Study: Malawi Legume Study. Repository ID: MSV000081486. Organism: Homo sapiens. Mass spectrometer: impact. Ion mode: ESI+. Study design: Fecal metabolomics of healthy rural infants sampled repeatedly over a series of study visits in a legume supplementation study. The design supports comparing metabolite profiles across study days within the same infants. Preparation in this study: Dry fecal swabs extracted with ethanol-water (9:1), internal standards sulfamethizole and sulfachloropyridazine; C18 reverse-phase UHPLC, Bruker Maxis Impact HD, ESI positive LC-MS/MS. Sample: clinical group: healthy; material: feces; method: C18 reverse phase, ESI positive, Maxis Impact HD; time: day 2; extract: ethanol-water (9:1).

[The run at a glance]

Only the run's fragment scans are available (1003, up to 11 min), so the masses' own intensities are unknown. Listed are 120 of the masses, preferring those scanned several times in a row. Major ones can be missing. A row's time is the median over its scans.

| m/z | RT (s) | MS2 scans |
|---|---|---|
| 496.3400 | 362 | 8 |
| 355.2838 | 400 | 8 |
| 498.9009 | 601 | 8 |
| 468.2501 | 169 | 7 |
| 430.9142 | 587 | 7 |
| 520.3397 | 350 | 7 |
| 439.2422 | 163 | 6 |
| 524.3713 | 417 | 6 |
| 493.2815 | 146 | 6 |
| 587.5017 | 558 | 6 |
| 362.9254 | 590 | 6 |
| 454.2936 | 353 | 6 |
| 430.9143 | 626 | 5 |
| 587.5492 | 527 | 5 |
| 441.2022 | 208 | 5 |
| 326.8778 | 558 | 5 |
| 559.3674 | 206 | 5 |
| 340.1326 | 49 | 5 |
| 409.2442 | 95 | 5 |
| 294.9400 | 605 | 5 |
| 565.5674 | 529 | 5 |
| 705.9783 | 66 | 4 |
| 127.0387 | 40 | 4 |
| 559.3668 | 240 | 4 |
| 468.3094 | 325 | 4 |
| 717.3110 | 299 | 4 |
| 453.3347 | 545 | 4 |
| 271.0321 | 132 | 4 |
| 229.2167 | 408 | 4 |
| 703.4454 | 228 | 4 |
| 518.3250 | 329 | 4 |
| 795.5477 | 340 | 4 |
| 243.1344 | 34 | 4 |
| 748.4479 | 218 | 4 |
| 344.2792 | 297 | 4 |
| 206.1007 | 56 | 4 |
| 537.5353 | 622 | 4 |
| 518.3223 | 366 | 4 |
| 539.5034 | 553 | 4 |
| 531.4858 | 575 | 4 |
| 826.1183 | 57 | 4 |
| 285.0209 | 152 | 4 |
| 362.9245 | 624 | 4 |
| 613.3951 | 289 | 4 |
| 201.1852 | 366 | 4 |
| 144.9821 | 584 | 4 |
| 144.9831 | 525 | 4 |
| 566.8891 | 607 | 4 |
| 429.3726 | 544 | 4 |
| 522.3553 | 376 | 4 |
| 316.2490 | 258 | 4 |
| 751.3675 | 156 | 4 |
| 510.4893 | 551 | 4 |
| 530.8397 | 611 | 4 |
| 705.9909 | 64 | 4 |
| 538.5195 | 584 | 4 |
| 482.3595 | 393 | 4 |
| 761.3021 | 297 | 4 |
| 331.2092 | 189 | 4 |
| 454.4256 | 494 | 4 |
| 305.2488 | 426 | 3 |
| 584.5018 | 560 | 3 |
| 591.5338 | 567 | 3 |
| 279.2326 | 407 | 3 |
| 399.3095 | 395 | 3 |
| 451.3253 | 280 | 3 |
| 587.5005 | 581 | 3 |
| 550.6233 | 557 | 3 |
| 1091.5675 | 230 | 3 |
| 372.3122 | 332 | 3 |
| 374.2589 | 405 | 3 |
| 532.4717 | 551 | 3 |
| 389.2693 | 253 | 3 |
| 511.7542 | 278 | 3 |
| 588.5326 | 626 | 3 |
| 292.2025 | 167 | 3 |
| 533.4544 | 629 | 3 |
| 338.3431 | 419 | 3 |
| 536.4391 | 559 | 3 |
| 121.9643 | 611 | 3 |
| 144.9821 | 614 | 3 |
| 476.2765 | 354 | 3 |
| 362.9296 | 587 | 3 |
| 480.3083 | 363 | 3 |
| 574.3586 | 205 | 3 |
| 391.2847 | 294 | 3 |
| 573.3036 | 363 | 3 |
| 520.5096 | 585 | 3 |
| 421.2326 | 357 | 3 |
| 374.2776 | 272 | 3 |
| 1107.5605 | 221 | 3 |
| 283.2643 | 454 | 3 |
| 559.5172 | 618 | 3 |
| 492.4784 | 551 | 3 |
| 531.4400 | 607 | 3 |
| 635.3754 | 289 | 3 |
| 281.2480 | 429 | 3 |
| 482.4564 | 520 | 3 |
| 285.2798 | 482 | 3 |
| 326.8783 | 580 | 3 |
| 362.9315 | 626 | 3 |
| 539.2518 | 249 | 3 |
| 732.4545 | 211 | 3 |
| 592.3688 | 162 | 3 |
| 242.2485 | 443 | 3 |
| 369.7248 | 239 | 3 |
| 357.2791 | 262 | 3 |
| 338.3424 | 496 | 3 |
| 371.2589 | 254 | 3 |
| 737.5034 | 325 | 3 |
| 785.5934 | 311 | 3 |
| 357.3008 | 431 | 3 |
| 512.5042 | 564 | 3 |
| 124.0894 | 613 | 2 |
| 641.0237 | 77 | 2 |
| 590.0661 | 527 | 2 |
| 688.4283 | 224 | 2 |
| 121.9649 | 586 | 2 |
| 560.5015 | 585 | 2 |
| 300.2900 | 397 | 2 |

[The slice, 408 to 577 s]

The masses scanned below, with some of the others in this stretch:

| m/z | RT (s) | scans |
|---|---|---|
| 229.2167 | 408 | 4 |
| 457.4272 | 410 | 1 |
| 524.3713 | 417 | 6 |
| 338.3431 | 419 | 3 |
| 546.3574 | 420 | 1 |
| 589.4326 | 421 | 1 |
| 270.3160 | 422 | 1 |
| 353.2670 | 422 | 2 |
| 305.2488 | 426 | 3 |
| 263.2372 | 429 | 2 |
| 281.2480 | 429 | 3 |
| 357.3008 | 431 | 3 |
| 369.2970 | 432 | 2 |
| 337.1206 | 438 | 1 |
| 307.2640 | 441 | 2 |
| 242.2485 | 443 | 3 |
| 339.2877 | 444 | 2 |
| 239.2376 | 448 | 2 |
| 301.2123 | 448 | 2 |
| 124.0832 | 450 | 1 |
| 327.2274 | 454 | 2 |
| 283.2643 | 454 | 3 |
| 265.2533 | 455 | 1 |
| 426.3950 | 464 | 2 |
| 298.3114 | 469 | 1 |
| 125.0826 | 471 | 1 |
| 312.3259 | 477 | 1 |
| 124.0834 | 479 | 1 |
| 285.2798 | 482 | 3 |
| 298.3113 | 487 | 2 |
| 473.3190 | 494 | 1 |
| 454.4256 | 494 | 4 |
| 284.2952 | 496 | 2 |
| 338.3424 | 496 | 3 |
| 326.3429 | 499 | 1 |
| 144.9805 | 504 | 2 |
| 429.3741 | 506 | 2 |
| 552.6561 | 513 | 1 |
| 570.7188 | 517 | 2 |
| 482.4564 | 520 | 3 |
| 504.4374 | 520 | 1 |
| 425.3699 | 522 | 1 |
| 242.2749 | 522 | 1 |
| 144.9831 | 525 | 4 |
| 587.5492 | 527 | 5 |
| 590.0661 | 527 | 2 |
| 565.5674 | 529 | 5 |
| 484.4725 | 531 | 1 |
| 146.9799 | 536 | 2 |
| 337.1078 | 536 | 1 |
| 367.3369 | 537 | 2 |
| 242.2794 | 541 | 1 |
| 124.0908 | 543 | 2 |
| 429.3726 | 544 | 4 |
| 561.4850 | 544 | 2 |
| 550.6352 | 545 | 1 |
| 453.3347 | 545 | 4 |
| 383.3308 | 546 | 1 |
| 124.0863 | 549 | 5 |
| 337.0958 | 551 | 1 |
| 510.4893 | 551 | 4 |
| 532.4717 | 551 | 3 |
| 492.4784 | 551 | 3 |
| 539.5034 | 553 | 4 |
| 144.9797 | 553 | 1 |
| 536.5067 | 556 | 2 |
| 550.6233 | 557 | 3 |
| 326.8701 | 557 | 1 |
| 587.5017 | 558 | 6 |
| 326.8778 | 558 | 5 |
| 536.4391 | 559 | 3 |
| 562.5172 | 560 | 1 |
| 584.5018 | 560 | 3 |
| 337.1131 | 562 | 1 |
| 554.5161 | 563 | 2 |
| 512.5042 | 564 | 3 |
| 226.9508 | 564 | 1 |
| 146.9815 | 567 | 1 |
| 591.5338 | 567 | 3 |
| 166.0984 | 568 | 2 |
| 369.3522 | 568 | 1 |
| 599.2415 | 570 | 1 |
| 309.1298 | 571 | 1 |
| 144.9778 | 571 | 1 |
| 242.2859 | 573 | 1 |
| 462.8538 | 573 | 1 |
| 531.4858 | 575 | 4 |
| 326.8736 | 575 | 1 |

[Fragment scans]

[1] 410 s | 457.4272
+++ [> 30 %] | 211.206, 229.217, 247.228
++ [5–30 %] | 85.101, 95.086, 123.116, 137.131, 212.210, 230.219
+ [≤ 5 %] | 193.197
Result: Ion formula C28H57O4+; adduct and structure open.
Annotated peaks: 85.101 C6H13+; 95.086 C7H11+; 193.197 C14H25+; 211.206 C14H27O+; 229.217 C14H29O2+; 247.228 C14H31O3+

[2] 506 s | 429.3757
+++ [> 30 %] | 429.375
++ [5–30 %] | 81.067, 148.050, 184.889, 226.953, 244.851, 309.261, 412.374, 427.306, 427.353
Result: Best ion formula, uncertain: C29H49O2+. A better scan would help confirm this.

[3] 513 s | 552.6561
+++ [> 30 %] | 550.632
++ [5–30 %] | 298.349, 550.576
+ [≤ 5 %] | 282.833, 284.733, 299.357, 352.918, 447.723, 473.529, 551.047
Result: Likely inorganic or metal-containing ion. A better scan would help confirm this.

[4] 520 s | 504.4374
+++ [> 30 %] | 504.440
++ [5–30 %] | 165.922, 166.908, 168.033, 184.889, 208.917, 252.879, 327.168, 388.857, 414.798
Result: Ion formula C30H59NNaO3+; adduct and structure open. Another ion of the same compound would help confirm this.

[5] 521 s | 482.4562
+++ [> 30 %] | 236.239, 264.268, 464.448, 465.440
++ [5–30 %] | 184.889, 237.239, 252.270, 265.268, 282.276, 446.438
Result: Fragments are those of a ceramide. Mass fits Cer 30:1;O2, C30H59NO3, as [M+H]+.
Annotated peaks: 236.239 C16H30N+; 252.270 C17H34N+; 264.268 C18H34N+; 446.438 C30H56NO+ loss of 2 H2O; 464.448 C30H58NO2+ loss of H2O

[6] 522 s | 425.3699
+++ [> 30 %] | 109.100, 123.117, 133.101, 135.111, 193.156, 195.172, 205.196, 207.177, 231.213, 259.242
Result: By mass alone: 133.101 C10H13+, 123.117 C9H15+.

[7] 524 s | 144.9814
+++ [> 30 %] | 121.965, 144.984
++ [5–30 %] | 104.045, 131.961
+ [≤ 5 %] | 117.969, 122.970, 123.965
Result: Likely inorganic or metal-containing ion.

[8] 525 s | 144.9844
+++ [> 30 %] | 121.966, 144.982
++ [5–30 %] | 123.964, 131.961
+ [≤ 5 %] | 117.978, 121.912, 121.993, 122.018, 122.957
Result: Best ion formula, uncertain: C5H2N2NaS+. A better scan would help confirm this. Much of the strong signal is not assigned to this ion.

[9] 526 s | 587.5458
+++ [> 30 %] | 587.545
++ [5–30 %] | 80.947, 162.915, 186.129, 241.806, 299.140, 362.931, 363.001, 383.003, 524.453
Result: Best ion formula, uncertain: C36H72N2NaO2+. Another ion of the same compound would help confirm this.

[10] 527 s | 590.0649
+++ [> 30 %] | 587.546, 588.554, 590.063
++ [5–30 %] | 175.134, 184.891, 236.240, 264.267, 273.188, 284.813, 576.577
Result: Likely inorganic or metal-containing ion. A better scan would help confirm this.

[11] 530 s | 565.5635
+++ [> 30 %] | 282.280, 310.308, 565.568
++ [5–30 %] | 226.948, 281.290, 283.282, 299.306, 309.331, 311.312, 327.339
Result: [M+H]+ of C36H72N2O2; a weak lead is N-[2-(hexadecanoylamino)ethyl]octadecanamide, CCCCCCCCCCCCCCCCCC(=O)NCCNC(=O)CCCCCCCCCCCCCCC or something close to it. A better scan would help confirm this.
Annotated peaks: 282.280 C18H36NO+; 299.306 C18H39N2O+; 310.308 C20H40NO+; 327.339 C20H43N2O+; 565.568 C36H73N2O2+ precursor

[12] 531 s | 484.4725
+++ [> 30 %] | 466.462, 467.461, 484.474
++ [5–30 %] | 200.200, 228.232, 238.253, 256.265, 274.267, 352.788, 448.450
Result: C30H62NO3+; most likely C30H61NO3 as [M+H]+. No structure assigned.
Annotated peaks: 200.200 C12H26NO+; 228.232 C14H30NO+; 238.253 C16H32N+; 256.265 C16H34NO+; 448.450 C30H58NO+ loss of 2 H2O; 466.462 C30H60NO2+ loss of H2O; 484.474 C30H62NO3+ precursor

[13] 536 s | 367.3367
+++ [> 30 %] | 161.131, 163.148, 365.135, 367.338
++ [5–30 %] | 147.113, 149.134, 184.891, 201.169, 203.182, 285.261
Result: Ion formula C27H43+; adduct and structure open. A better scan would help confirm this. Much of the strong signal is not assigned to this ion.

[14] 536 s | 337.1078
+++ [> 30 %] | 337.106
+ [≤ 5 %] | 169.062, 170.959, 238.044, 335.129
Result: Best ion formula, uncertain: C18H18NaO5+. A better scan would help confirm this.

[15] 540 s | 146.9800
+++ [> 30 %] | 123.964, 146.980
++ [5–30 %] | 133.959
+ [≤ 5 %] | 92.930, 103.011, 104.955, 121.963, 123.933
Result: Likely inorganic or metal-containing ion.

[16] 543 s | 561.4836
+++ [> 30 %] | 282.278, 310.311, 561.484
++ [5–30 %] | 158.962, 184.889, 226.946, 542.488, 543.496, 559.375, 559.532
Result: Best ion formula, uncertain: C34H66NaO4+. Another ion of the same compound would help confirm this. Much of the strong signal is not assigned to this ion.

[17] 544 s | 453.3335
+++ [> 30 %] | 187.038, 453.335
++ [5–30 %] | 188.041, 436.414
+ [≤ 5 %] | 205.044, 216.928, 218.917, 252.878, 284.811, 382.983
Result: Best ion formula, uncertain: C30H45O3+. A better scan would help confirm this.
Annotated peaks: 187.038 C11H7O3+; 453.335 C30H45O3+ precursor

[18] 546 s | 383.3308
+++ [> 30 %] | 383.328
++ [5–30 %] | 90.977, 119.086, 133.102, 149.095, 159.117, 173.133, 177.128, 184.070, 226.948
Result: By mass alone: 173.133 C13H17+, 159.117 C12H15+, 133.102 C10H13+, 119.086 C9H11+.

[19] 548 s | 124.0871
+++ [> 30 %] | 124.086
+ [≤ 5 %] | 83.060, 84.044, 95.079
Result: Ion formula C6H10N3+; adduct and structure open.

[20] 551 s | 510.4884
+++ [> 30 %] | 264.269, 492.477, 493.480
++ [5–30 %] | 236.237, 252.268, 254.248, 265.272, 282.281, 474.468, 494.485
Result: Cer 32:1;O2, C32H63NO3, [M+H]+; ceramide by its class-specific fragments. Sum composition; the individual chains are not resolved.
Annotated peaks: 236.237 C16H30N+; 252.268 C17H34N+; 254.248 C16H32NO+; 264.269 C18H34N+; 282.281 C18H36NO+; 474.468 C32H60NO+ loss of 2 H2O; 492.477 C32H62NO2+ loss of H2O

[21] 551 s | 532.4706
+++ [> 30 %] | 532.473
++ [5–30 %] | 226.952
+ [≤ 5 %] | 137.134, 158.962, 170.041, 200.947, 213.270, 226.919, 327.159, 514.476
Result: Elutes with scan 20, and the two masses fit one molecule, C32H63NO3, as [M+H]+ there and [M+Na]+ here. So this ion is probably C32H63NNaO3+.

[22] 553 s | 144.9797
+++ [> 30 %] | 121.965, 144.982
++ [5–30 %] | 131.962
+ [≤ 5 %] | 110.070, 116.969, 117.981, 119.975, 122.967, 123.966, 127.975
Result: Likely inorganic or metal-containing ion.

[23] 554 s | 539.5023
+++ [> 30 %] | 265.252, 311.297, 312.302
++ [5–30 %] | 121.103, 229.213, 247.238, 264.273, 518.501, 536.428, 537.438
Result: Best ion formula, uncertain: C34H67O4+. Much of the strong signal is not assigned to this ion.

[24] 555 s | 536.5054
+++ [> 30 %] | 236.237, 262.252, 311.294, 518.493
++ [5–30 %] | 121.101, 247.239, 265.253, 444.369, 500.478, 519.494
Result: Best ion formula, uncertain: C34H66NO3+.
Annotated peaks: 121.101 C9H13+; 236.237 C16H30N+; 262.252 C18H32N+; 265.253 C18H33O+; 311.294 C20H39O2+; 518.493 C34H64NO2+ loss of H2O

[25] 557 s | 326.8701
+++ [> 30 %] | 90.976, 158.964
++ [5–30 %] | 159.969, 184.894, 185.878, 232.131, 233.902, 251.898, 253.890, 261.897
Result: Likely inorganic or metal-containing ion.

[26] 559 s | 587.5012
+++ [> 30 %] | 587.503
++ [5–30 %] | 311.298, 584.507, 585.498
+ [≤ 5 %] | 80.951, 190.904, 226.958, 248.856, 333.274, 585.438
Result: Best ion formula, uncertain: C36H68NaO4+. A better scan would help confirm this.

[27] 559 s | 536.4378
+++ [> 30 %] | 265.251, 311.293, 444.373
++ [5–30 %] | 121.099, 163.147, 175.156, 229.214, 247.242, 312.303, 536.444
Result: No confident match or formula.

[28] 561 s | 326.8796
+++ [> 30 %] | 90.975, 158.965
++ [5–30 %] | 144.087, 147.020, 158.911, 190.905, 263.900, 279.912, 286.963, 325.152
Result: Likely inorganic or metal-containing ion. A better scan would help confirm this.

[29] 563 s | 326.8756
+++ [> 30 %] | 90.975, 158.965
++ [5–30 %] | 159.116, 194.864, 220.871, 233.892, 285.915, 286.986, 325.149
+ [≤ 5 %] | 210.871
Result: Probably not a sample metabolite as such: salt cluster ion, C2H4O4Cl2F3Na3K+. A better scan would help confirm this.

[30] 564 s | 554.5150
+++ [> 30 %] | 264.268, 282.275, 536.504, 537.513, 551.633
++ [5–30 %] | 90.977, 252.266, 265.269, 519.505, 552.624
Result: Ion formula C34H68NO4+; adduct and structure open.
Annotated peaks: 264.268 C18H34N+; 536.504 C34H66NO3+ loss of H2O

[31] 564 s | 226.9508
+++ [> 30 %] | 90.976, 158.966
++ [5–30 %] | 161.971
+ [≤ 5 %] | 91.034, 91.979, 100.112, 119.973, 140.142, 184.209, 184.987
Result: Likely salt cluster ion. A better scan would help confirm this.

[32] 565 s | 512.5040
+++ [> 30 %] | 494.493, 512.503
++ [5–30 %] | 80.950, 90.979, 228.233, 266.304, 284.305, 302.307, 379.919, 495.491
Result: Likely the lipid Cer 32:0;O2 (C32H65NO3, [M+H]+).
Annotated peaks: 228.233 C14H30NO+; 302.307 C18H40NO2+; 494.493 C32H64NO2+ loss of H2O; 512.503 C32H66NO3+ precursor

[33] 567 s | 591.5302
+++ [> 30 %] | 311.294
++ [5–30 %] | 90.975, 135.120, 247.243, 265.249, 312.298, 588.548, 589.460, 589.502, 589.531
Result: Best ion formula, uncertain: C38H71O4+. A better scan would help confirm this. Much of the strong signal is not assigned to this ion.

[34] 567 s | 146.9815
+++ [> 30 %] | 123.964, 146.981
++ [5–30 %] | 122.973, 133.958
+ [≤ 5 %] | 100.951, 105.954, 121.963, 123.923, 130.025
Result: Likely inorganic or metal-containing ion.

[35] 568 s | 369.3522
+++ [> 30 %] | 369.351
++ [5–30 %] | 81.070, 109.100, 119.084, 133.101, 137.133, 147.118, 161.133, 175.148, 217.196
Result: [M+H-H2O]+ of C27H46O; probably Cholesterol, CC(C)CCCC(C)C1CCC2C3CC=C4CC(O)CCC4(C)C3CCC12C or a near isomer.
Annotated peaks: 81.070 C6H9+; 109.100 C8H13+; 133.101 C10H13+; 137.133 C10H17+; 147.118 C11H15+; 161.133 C12H17+; 175.148 C13H19+ loss of C14H26; 217.196 C16H25+ loss of C11H20; 369.351 C27H45+ precursor
Chance of each structure: Cholesterol, CC(C)CCCC(C)C1CCC2C3CC=C4CC(O)CCC4(C)C3CCC12C as [M+H-H2O]+: 16%; CC(C)CCCC(C)C1CCC2C3C=CC4=CCCCC4(C)C3CCC12C as [M+H]+: 10%; 5-beta-cholestan-3-beta,6-beta-diol, CC(C)CCCC(C)C1CCC2C3CC(O)C4CC(O)CCC4(C)C3CCC12C as [M+H-2H2O]+: 8%; CC(C)CCCC(C)C1CCC2C3C(CCC12C)C1(C)CCCC(O)C12CC32 as [M+H-H2O]+: 8%; not listed: 58%

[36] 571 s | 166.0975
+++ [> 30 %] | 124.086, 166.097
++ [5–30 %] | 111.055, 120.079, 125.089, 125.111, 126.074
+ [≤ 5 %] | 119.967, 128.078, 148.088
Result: Ranked ion formulas (unconfirmed): C8H12N3O+, score 0.57. If right, neutral C8H11N3O, [M+H]+. If C8H12N3O+: peaks explained: 148.088 C8H10N3+, 124.086 C6H10N3+, 111.055 C5H7N2O+. Mass differences fit C2H2O to 124.086.

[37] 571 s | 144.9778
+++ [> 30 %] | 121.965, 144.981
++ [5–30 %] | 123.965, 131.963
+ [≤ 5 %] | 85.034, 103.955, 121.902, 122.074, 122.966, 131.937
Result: Likely inorganic or metal-containing ion.

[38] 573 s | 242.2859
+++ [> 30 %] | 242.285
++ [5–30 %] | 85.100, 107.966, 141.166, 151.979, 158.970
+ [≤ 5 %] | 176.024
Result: Best ion formula, uncertain: C16H36N+. A better scan would help confirm this.

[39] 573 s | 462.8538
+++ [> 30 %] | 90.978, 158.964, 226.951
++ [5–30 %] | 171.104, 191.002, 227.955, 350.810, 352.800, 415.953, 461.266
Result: Likely inorganic or metal-containing ion.

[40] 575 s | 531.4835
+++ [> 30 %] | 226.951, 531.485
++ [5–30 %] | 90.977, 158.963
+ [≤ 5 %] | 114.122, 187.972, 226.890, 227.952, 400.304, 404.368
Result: Best ion formula, uncertain: C32H64N2NaO2+. Another ion of the same compound would help confirm this.

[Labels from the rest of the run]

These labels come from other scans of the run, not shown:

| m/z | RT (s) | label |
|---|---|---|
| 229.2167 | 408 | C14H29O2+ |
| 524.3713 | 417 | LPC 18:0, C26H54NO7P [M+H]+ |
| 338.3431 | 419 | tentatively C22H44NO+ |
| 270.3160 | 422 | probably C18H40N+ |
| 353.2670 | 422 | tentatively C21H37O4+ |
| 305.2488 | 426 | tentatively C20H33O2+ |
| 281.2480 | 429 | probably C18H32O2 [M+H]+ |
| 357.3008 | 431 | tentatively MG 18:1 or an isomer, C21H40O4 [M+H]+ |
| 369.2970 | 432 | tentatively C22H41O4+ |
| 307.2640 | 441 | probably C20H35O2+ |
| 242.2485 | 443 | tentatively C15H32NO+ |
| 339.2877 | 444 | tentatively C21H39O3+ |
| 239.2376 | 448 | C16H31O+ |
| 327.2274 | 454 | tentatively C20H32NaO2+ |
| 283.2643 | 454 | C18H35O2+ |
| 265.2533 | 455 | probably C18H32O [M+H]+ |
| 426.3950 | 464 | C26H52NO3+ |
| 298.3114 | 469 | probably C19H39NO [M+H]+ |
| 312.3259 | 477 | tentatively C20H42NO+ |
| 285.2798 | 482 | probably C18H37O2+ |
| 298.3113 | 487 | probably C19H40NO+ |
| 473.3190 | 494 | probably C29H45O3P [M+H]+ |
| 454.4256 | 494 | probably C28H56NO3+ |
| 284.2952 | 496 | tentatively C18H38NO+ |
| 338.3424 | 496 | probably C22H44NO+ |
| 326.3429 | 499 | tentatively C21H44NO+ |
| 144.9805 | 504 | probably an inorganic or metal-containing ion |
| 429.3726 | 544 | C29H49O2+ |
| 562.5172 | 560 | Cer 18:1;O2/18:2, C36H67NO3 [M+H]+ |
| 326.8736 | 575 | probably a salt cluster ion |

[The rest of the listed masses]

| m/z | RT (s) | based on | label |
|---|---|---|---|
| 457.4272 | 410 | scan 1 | C28H57O4+ |
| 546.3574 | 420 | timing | probably [M+Na]+ of the molecule that gives 524.3713 (LPC 18:0) |
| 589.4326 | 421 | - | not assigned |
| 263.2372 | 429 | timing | probably [M+H-H2O]+ of the molecule that gives 281.2480 (C18H32O2) |
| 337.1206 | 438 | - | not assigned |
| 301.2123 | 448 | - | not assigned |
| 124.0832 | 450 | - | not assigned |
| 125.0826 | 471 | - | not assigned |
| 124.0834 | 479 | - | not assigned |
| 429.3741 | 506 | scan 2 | tentatively C29H49O2+ |
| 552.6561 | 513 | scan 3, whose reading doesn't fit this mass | not assigned |
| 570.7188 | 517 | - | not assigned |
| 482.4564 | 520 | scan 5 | Cer 30:1;O2, C30H59NO3 [M+H]+ |
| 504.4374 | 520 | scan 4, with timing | probably [M+Na]+ of the molecule that gives 482.4564 (Cer 30:1;O2) |
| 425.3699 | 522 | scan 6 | not assigned |
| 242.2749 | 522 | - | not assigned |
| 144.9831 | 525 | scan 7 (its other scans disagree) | probably an inorganic or metal-containing ion |
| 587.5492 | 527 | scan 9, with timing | probably [M+Na]+ of the molecule that gives 565.5674 (tentatively N-[2-(hexadecanoylamino)ethyl]octadecanamide or an isomer), usually a lab contaminant |
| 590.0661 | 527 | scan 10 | probably an inorganic or metal-containing ion |
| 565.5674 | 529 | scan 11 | tentatively N-[2-(hexadecanoylamino)ethyl]octadecanamide or an isomer, C36H72N2O2 [M+H]+, usually a lab contaminant |
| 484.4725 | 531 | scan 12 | probably C30H61NO3 [M+H]+ |
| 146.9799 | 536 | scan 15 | probably an inorganic or metal-containing ion |
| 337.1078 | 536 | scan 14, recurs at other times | tentatively C18H18NaO5+ (perhaps background, or a peak's tail) |
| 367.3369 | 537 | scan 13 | probably C27H43+ (the spectrum may be mixed) |
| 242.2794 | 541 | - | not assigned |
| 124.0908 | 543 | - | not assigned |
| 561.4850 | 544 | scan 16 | tentatively C34H66NaO4+ (the spectrum may be mixed) |
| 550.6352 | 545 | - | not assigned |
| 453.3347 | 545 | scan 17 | tentatively C30H45O3+ |
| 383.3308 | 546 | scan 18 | not assigned |
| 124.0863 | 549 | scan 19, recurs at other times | probably C6H10N3+ (perhaps background, or a peak's tail) |
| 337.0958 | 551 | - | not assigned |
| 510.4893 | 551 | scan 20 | Cer 32:1;O2, C32H63NO3 [M+H]+ |
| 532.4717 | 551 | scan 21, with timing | probably [M+Na]+ of the molecule that gives 510.4893 (Cer 32:1;O2) |
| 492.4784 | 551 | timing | probably [M+H-H2O]+ of the molecule that gives 510.4893 (Cer 32:1;O2) |
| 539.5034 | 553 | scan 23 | tentatively C34H67O4+ (the spectrum may be mixed) |
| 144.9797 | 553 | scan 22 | probably an inorganic or metal-containing ion |
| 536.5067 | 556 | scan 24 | tentatively C34H66NO3+ |
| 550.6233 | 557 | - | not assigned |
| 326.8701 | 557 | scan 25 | probably an inorganic or metal-containing ion |
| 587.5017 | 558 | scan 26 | tentatively C36H68NaO4+ |
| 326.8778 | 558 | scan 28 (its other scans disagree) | probably an inorganic or metal-containing ion |
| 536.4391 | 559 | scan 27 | not assigned |
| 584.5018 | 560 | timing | probably [M+Na]+ of the molecule that gives 562.5172 (Cer 18:1;O2/18:2) |
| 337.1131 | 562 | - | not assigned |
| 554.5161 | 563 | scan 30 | C34H68NO4+ |
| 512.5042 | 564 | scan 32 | likely Cer 32:0;O2, C32H65NO3 [M+H]+ |
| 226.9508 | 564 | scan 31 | probably a salt cluster ion |
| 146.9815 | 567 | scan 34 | probably an inorganic or metal-containing ion |
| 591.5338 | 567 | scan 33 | tentatively C38H71O4+ (the spectrum may be mixed) |
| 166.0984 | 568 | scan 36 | not assigned |
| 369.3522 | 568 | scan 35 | likely Cholesterol or an isomer, C27H46O [M+H-H2O]+ |
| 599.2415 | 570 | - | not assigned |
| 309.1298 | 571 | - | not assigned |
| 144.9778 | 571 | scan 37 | probably an inorganic or metal-containing ion |
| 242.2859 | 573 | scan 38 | tentatively C16H36N+ |
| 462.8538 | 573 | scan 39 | probably an inorganic or metal-containing ion |
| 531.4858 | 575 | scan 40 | tentatively C32H64N2NaO2+ |

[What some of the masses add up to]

- At 417 s, 2 masses probably come from one molecule, LPC 18:0 (C26H54NO7P): 524.3713 [M+H]+ and 546.3574 [M+Na]+.
- At 429 s, 2 masses probably come from one molecule, C18H32O2: 281.2480 [M+H]+ and 263.2372 [M+H-H2O]+.
- At 520 s, 2 masses probably come from one molecule, Cer 30:1;O2 (C30H59NO3): 482.4564 [M+H]+ and 504.4374 [M+Na]+.
- At 529 s, 2 masses probably come from one molecule, tentatively N-[2-(hexadecanoylamino)ethyl]octadecanamide or an isomer (C36H72N2O2), usually a lab contaminant: 565.5674 [M+H]+ and 587.5492 [M+Na]+.
- At 551 s, 3 masses probably come from one molecule, Cer 32:1;O2 (C32H63NO3): 510.4893 [M+H]+, 532.4717 [M+Na]+ and 492.4784 [M+H-H2O]+.
- At 560 s, 2 masses probably come from one molecule, Cer 18:1;O2/18:2 (C36H67NO3): 562.5172 [M+H]+ and 584.5018 [M+Na]+.